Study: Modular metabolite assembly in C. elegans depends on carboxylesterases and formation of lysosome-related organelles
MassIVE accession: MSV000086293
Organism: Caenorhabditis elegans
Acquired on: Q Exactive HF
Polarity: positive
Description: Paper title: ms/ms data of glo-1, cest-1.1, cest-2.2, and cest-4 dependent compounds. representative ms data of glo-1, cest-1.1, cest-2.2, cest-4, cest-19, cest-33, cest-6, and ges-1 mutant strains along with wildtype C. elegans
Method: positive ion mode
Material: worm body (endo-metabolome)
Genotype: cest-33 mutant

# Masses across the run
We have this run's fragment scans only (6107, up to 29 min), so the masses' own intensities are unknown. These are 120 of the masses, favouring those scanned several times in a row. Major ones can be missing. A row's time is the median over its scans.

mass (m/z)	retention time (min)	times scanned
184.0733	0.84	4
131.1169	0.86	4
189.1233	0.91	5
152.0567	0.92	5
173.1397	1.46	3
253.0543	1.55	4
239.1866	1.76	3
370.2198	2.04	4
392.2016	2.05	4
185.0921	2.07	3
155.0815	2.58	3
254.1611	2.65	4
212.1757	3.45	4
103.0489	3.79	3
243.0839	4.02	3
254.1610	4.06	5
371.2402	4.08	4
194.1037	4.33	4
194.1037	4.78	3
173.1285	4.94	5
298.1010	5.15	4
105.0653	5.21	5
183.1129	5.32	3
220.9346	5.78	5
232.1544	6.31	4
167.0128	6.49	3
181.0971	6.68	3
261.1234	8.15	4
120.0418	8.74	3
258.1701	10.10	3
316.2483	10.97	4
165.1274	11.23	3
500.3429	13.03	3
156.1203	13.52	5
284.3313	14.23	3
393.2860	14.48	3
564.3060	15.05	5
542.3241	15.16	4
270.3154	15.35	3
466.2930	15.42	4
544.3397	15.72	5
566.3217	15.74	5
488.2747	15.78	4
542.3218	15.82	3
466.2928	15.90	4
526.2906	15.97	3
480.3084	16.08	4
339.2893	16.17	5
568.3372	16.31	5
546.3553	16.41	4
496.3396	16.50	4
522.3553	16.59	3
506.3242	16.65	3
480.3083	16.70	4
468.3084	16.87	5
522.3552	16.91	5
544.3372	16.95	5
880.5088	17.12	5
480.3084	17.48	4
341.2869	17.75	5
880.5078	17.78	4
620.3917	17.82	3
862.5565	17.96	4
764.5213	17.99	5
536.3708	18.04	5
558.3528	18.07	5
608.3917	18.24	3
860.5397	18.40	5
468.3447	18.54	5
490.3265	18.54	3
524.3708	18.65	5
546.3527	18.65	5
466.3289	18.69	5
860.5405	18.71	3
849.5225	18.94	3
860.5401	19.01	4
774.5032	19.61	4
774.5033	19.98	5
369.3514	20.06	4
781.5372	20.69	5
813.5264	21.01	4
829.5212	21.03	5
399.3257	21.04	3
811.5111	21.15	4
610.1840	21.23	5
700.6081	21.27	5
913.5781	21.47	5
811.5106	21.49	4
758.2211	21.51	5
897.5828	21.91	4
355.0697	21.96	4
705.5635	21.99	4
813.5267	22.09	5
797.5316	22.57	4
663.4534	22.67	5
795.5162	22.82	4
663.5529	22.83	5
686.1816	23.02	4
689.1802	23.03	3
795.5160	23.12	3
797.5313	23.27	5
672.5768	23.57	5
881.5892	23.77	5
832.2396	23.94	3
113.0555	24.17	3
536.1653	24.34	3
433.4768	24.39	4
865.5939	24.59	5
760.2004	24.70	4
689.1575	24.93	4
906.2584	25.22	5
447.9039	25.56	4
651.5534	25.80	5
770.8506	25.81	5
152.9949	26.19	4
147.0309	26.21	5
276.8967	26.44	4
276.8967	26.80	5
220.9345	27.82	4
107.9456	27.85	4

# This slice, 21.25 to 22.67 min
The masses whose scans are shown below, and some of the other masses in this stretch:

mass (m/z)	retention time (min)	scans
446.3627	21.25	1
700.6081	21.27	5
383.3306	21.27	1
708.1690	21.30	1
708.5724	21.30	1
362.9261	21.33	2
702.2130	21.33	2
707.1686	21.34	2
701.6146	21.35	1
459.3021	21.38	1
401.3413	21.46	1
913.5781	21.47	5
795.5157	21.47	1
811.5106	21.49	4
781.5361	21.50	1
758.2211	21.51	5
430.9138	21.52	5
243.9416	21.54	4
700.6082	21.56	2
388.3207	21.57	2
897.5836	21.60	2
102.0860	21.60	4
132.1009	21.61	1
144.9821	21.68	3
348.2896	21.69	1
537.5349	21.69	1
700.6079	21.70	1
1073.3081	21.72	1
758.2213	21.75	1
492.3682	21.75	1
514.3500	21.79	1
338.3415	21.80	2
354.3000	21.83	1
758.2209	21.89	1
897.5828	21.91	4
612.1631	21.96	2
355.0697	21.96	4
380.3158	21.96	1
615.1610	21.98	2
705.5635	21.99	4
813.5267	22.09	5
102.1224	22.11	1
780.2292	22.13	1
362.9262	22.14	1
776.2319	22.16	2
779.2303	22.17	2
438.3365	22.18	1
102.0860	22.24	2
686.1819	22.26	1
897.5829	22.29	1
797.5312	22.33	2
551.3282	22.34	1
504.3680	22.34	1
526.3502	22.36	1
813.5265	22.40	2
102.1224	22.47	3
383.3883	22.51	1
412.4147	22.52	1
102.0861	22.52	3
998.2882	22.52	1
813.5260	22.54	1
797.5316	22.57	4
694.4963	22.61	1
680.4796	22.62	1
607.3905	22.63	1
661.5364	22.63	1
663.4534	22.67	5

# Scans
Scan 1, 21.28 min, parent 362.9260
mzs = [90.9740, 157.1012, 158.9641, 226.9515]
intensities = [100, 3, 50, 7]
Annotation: Likely salt cluster ion.

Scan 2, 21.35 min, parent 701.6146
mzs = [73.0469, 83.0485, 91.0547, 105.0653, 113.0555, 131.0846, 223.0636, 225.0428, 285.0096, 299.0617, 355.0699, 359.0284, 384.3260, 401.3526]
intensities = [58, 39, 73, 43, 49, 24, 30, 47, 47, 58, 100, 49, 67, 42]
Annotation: Likely siloxane background ion.

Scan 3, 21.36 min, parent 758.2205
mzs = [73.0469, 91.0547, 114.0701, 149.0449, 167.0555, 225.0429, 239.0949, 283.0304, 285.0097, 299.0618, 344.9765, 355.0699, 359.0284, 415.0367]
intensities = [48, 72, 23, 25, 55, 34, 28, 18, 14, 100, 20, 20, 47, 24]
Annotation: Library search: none. No formula scored well. Small ions: 167.0555 C6H7N4O2+, 149.0449 C6H5N4O+.

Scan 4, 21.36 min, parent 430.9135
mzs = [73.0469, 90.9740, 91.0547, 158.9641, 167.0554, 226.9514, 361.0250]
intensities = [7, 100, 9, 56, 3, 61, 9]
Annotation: Likely salt cluster ion.

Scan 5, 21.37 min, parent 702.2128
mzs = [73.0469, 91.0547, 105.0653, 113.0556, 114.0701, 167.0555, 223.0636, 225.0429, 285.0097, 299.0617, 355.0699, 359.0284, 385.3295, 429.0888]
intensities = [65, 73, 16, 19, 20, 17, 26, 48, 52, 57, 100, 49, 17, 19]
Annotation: Likely siloxane background ion.

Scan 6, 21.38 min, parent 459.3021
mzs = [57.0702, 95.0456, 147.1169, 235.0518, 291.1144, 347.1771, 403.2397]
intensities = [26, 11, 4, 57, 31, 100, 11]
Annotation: C28H44O3P+; most likely C28H43O3P as [M+H]+. No structure assigned.

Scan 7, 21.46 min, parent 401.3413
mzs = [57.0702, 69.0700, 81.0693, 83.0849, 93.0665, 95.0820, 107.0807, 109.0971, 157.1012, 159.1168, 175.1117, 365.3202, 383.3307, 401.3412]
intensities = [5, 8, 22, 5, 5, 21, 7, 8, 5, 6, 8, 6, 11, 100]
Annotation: Likely 7-Oxocholesterol, CC(C)CCCC(C)C1CCC2C3C(=O)C=C4CC(O)CCC4(C)C3CCC12C or a close isomer (C27H44O2, [M+H]+).
Candidates for C27H44O2 [M+H]+, with the chance of each: 35% 7-Oxocholesterol, CC(C)CCCC(C)C1CCC2C3C(=O)C=C4CC(O)CCC4(C)C3CCC12C; 6% CC(C)CCCC(C)C1CCC2C3C(=O)C4OC45CCCCC5(C)C3CCC12C; 4% CC(C)CCCC(C)C1CCC2C3C(C=O)=C4CC(O)CCC4(C)C3CCC12C; 4% CC(C)CCCC(C)C1CCC2C3C(=O)C=C4CCCC(O)C4(C)C3CCC12C; 3% CC(C)CCCC(C)C1CCC2C3=C(CCC21C)C1(C)CCC(O)CC1C(=O)C3 (in silico); 48% none of these
Fragment ions: 57.0702: C4H9+; 69.0700: C5H9+; 81.0693: C6H9+; 83.0849: C6H11+; 157.1012: C12H13+; 159.1168: C12H15+; 175.1117: C12H15O+; 401.3412: C27H45O2+ precursor

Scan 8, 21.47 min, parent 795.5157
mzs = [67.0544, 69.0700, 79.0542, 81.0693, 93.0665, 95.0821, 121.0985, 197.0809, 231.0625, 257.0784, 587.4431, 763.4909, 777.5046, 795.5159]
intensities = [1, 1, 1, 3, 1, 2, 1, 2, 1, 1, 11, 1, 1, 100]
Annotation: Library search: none. No formula scored well. Small ions: 81.0693 C6H9+, 79.0542 C6H7+.

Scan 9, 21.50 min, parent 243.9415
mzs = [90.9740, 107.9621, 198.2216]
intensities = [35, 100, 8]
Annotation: Likely inorganic or metal-containing ion.

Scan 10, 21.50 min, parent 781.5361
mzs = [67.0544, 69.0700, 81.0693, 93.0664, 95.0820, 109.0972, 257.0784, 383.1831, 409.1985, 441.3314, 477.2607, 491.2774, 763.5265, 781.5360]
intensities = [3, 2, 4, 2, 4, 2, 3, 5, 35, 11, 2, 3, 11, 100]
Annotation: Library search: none. No formula scored well. Small ions: 81.0693 C6H9+, 69.0700 C5H9+.

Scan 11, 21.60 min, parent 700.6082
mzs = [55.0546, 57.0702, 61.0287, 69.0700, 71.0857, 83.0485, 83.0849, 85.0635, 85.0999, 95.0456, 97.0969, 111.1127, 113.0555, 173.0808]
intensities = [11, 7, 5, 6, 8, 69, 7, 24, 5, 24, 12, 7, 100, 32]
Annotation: C41H82NO7+; most likely C41H78O7 as [M+NH4]+. No structure assigned.

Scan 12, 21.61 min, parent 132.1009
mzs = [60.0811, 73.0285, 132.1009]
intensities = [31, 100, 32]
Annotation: C6H14NO2+; most likely C6H13NO2 as [M+H]+. No structure assigned.
Fragment ions: 60.0811: C3H10N+ loss of C3H4O2; 73.0285: C3H5O2+ loss of C3H9N; 132.1009: C6H14NO2+ precursor

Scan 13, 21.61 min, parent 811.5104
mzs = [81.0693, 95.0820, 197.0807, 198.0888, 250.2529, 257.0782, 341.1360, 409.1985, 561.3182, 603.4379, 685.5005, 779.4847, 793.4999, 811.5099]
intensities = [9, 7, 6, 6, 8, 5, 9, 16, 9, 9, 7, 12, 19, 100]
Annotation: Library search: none. No formula scored well. Small ions: 81.0693 C6H9+.

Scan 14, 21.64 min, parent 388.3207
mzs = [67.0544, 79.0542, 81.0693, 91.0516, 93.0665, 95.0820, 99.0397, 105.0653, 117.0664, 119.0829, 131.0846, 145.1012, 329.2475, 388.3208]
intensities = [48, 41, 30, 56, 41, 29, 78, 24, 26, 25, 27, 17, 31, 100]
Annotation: The ion is C25H42NO2+. Much of the strong signal is not assigned to this ion.

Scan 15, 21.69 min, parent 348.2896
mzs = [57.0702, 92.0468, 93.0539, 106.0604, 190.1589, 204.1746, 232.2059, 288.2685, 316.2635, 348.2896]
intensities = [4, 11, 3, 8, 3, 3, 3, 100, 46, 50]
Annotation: The ion is C22H38NO2+.

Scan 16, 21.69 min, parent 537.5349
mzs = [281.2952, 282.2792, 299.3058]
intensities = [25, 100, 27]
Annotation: The ion is C34H69N2O2+.

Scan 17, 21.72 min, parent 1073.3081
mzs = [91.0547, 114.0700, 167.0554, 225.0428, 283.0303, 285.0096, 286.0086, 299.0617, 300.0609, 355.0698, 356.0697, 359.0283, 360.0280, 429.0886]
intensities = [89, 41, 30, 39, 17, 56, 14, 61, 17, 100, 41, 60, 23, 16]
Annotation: Likely siloxane background ion.

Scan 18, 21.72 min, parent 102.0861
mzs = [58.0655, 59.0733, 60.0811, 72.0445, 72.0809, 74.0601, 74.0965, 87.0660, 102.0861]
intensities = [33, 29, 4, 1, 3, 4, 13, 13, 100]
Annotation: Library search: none. No formula scored well.

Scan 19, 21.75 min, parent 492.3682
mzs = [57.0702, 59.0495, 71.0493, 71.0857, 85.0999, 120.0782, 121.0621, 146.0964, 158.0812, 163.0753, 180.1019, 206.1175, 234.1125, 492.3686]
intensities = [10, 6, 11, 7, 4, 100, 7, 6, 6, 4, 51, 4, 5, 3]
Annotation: Tentative composition C29H50NO5+. This spectrum alone may not be enough to confirm it.
Fragment ions: 57.0702: C4H9+; 59.0495: C3H7O+; 71.0493: C4H7O+; 71.0857: C5H11+; 158.0812: C7H12NO3+; 180.1019: C10H14NO2+; 206.1175: C12H16NO2+; 492.3686: C29H50NO5+ precursor

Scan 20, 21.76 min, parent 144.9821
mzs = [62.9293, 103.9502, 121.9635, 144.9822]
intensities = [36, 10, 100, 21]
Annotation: Likely inorganic or metal-containing ion.

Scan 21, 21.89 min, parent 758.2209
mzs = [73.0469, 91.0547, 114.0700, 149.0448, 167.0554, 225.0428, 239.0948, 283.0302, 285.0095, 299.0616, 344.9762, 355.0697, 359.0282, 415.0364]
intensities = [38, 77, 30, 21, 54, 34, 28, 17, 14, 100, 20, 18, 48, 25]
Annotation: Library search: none. No formula scored well. Small ions: 167.0554 C6H7N4O2+, 149.0448 C6H5N4O+.

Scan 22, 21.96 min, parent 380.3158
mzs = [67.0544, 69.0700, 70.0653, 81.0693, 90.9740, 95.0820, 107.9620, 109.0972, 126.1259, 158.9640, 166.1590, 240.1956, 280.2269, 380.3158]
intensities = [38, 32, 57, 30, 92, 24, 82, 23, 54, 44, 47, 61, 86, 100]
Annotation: Tentative composition C23H42NO3+.

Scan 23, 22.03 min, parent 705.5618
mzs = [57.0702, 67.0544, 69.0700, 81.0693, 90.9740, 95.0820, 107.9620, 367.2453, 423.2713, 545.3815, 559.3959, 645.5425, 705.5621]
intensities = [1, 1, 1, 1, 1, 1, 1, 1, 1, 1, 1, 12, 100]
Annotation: Tentative composition C39H79NO7P+. The selected precursor is its M+1 isotope peak.

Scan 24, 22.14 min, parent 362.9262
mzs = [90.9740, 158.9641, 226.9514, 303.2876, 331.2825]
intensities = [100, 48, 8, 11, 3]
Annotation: Likely salt cluster ion.

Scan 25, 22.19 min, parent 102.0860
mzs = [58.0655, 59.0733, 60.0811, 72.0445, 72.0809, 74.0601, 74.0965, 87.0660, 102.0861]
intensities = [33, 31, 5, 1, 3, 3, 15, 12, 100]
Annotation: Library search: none. No formula scored well.

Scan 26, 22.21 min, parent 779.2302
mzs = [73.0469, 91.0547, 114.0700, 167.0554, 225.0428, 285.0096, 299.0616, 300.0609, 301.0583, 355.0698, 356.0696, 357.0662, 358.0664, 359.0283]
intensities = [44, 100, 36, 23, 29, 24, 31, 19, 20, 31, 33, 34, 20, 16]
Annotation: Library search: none. No formula scored well. Small ions: 167.0554 C6H7N4O2+.

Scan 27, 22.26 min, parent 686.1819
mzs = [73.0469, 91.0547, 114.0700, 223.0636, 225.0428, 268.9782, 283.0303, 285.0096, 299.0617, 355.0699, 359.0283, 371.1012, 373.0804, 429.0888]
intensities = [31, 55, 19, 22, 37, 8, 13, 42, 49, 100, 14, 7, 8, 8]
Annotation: Likely siloxane background ion.

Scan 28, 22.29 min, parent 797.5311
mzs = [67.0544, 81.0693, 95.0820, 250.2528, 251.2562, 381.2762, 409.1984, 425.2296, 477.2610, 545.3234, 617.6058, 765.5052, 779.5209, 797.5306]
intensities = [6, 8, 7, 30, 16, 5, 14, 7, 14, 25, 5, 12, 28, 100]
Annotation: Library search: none. No formula scored well. Small ions: 81.0693 C6H9+.

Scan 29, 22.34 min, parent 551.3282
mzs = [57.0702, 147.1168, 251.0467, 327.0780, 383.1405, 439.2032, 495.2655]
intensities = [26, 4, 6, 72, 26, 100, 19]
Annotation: The ion is C34H48O4P+.

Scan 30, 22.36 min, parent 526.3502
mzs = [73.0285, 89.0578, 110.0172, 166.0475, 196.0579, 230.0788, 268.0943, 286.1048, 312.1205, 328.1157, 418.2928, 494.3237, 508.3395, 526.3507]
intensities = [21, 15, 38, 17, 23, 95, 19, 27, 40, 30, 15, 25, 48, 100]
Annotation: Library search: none. No formula scored well. Small ions: 73.0285 C3H5O2+.

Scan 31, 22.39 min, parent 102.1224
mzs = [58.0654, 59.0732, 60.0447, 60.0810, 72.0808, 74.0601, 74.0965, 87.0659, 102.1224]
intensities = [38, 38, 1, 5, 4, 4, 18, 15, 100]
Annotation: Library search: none. No formula scored well.

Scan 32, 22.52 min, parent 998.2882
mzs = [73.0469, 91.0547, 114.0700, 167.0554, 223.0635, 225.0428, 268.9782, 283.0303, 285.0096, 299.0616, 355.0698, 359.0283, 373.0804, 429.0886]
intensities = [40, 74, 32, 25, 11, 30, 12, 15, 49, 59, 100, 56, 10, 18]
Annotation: Likely siloxane background ion.

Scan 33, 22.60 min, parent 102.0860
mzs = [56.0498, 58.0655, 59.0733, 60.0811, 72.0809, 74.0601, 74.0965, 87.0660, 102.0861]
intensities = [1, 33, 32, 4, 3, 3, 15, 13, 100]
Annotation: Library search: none. No formula scored well.

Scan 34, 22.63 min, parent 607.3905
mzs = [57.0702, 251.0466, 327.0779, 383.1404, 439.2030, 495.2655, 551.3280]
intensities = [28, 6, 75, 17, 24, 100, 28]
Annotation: C38H56O4P+; most likely C38H55O4P as [M+H]+. No structure assigned.

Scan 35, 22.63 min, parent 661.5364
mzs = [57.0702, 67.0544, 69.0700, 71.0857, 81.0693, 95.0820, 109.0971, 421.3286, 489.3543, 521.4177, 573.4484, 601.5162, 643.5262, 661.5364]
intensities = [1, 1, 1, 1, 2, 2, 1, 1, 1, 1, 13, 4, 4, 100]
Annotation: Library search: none. No formula scored well. Small ions: 81.0693 C6H9+, 69.0700 C5H9+.

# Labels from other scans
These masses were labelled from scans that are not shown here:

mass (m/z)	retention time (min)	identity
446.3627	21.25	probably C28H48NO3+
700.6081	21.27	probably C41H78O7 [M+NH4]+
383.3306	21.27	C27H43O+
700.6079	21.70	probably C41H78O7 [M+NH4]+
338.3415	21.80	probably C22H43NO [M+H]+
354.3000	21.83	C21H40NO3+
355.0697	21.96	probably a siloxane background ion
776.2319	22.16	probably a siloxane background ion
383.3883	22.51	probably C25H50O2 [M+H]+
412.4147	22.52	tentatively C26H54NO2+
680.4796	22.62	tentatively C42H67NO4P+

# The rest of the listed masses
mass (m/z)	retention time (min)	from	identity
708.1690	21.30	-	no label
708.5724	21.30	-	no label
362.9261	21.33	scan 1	probably a salt cluster ion
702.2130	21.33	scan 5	probably a siloxane background ion
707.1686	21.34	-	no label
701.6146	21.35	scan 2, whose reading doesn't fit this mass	no label
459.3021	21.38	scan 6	probably C28H43O3P [M+H]+
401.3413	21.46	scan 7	likely 7-Oxocholesterol or an isomer, C27H44O2 [M+H]+
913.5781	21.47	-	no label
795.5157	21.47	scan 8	no label
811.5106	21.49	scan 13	no label
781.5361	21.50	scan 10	no label
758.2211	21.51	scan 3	no label
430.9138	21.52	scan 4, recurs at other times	probably a salt cluster ion (perhaps background, or a peak's tail)
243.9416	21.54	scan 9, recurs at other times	probably an inorganic or metal-containing ion (perhaps background, or a peak's tail)
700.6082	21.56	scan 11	probably C41H78O7 [M+NH4]+
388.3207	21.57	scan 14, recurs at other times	probably C25H42NO2+ (the spectrum may be mixed) (perhaps background, or a peak's tail)
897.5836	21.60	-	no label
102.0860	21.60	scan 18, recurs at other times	no label (perhaps background, or a peak's tail)
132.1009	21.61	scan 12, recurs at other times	probably C6H13NO2 [M+H]+ (perhaps background, or a peak's tail)
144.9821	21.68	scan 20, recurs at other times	probably an inorganic or metal-containing ion (perhaps background, or a peak's tail)
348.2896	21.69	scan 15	probably C22H38NO2+
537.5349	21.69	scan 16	probably C34H69N2O2+
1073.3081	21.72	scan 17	probably a siloxane background ion
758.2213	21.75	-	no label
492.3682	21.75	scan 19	tentatively C29H50NO5+
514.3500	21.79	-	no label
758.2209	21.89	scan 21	no label
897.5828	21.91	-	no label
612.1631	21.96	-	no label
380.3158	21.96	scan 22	tentatively C23H42NO3+
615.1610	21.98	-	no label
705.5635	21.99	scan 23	perhaps an isotope peak of C39H79NO7P+
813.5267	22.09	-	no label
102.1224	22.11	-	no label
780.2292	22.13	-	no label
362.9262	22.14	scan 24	probably a salt cluster ion
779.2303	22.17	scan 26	no label
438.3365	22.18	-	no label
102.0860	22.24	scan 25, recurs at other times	no label (perhaps background, or a peak's tail)
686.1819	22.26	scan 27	probably a siloxane background ion
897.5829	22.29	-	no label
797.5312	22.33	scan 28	no label
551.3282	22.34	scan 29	probably C34H48O4P+
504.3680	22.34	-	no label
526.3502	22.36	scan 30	no label
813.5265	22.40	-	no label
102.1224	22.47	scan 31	no label
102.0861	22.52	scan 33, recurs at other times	no label (perhaps background, or a peak's tail)
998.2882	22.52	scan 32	probably a siloxane background ion
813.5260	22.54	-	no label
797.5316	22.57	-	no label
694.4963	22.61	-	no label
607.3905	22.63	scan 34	probably C38H55O4P [M+H]+
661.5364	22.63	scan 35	no label
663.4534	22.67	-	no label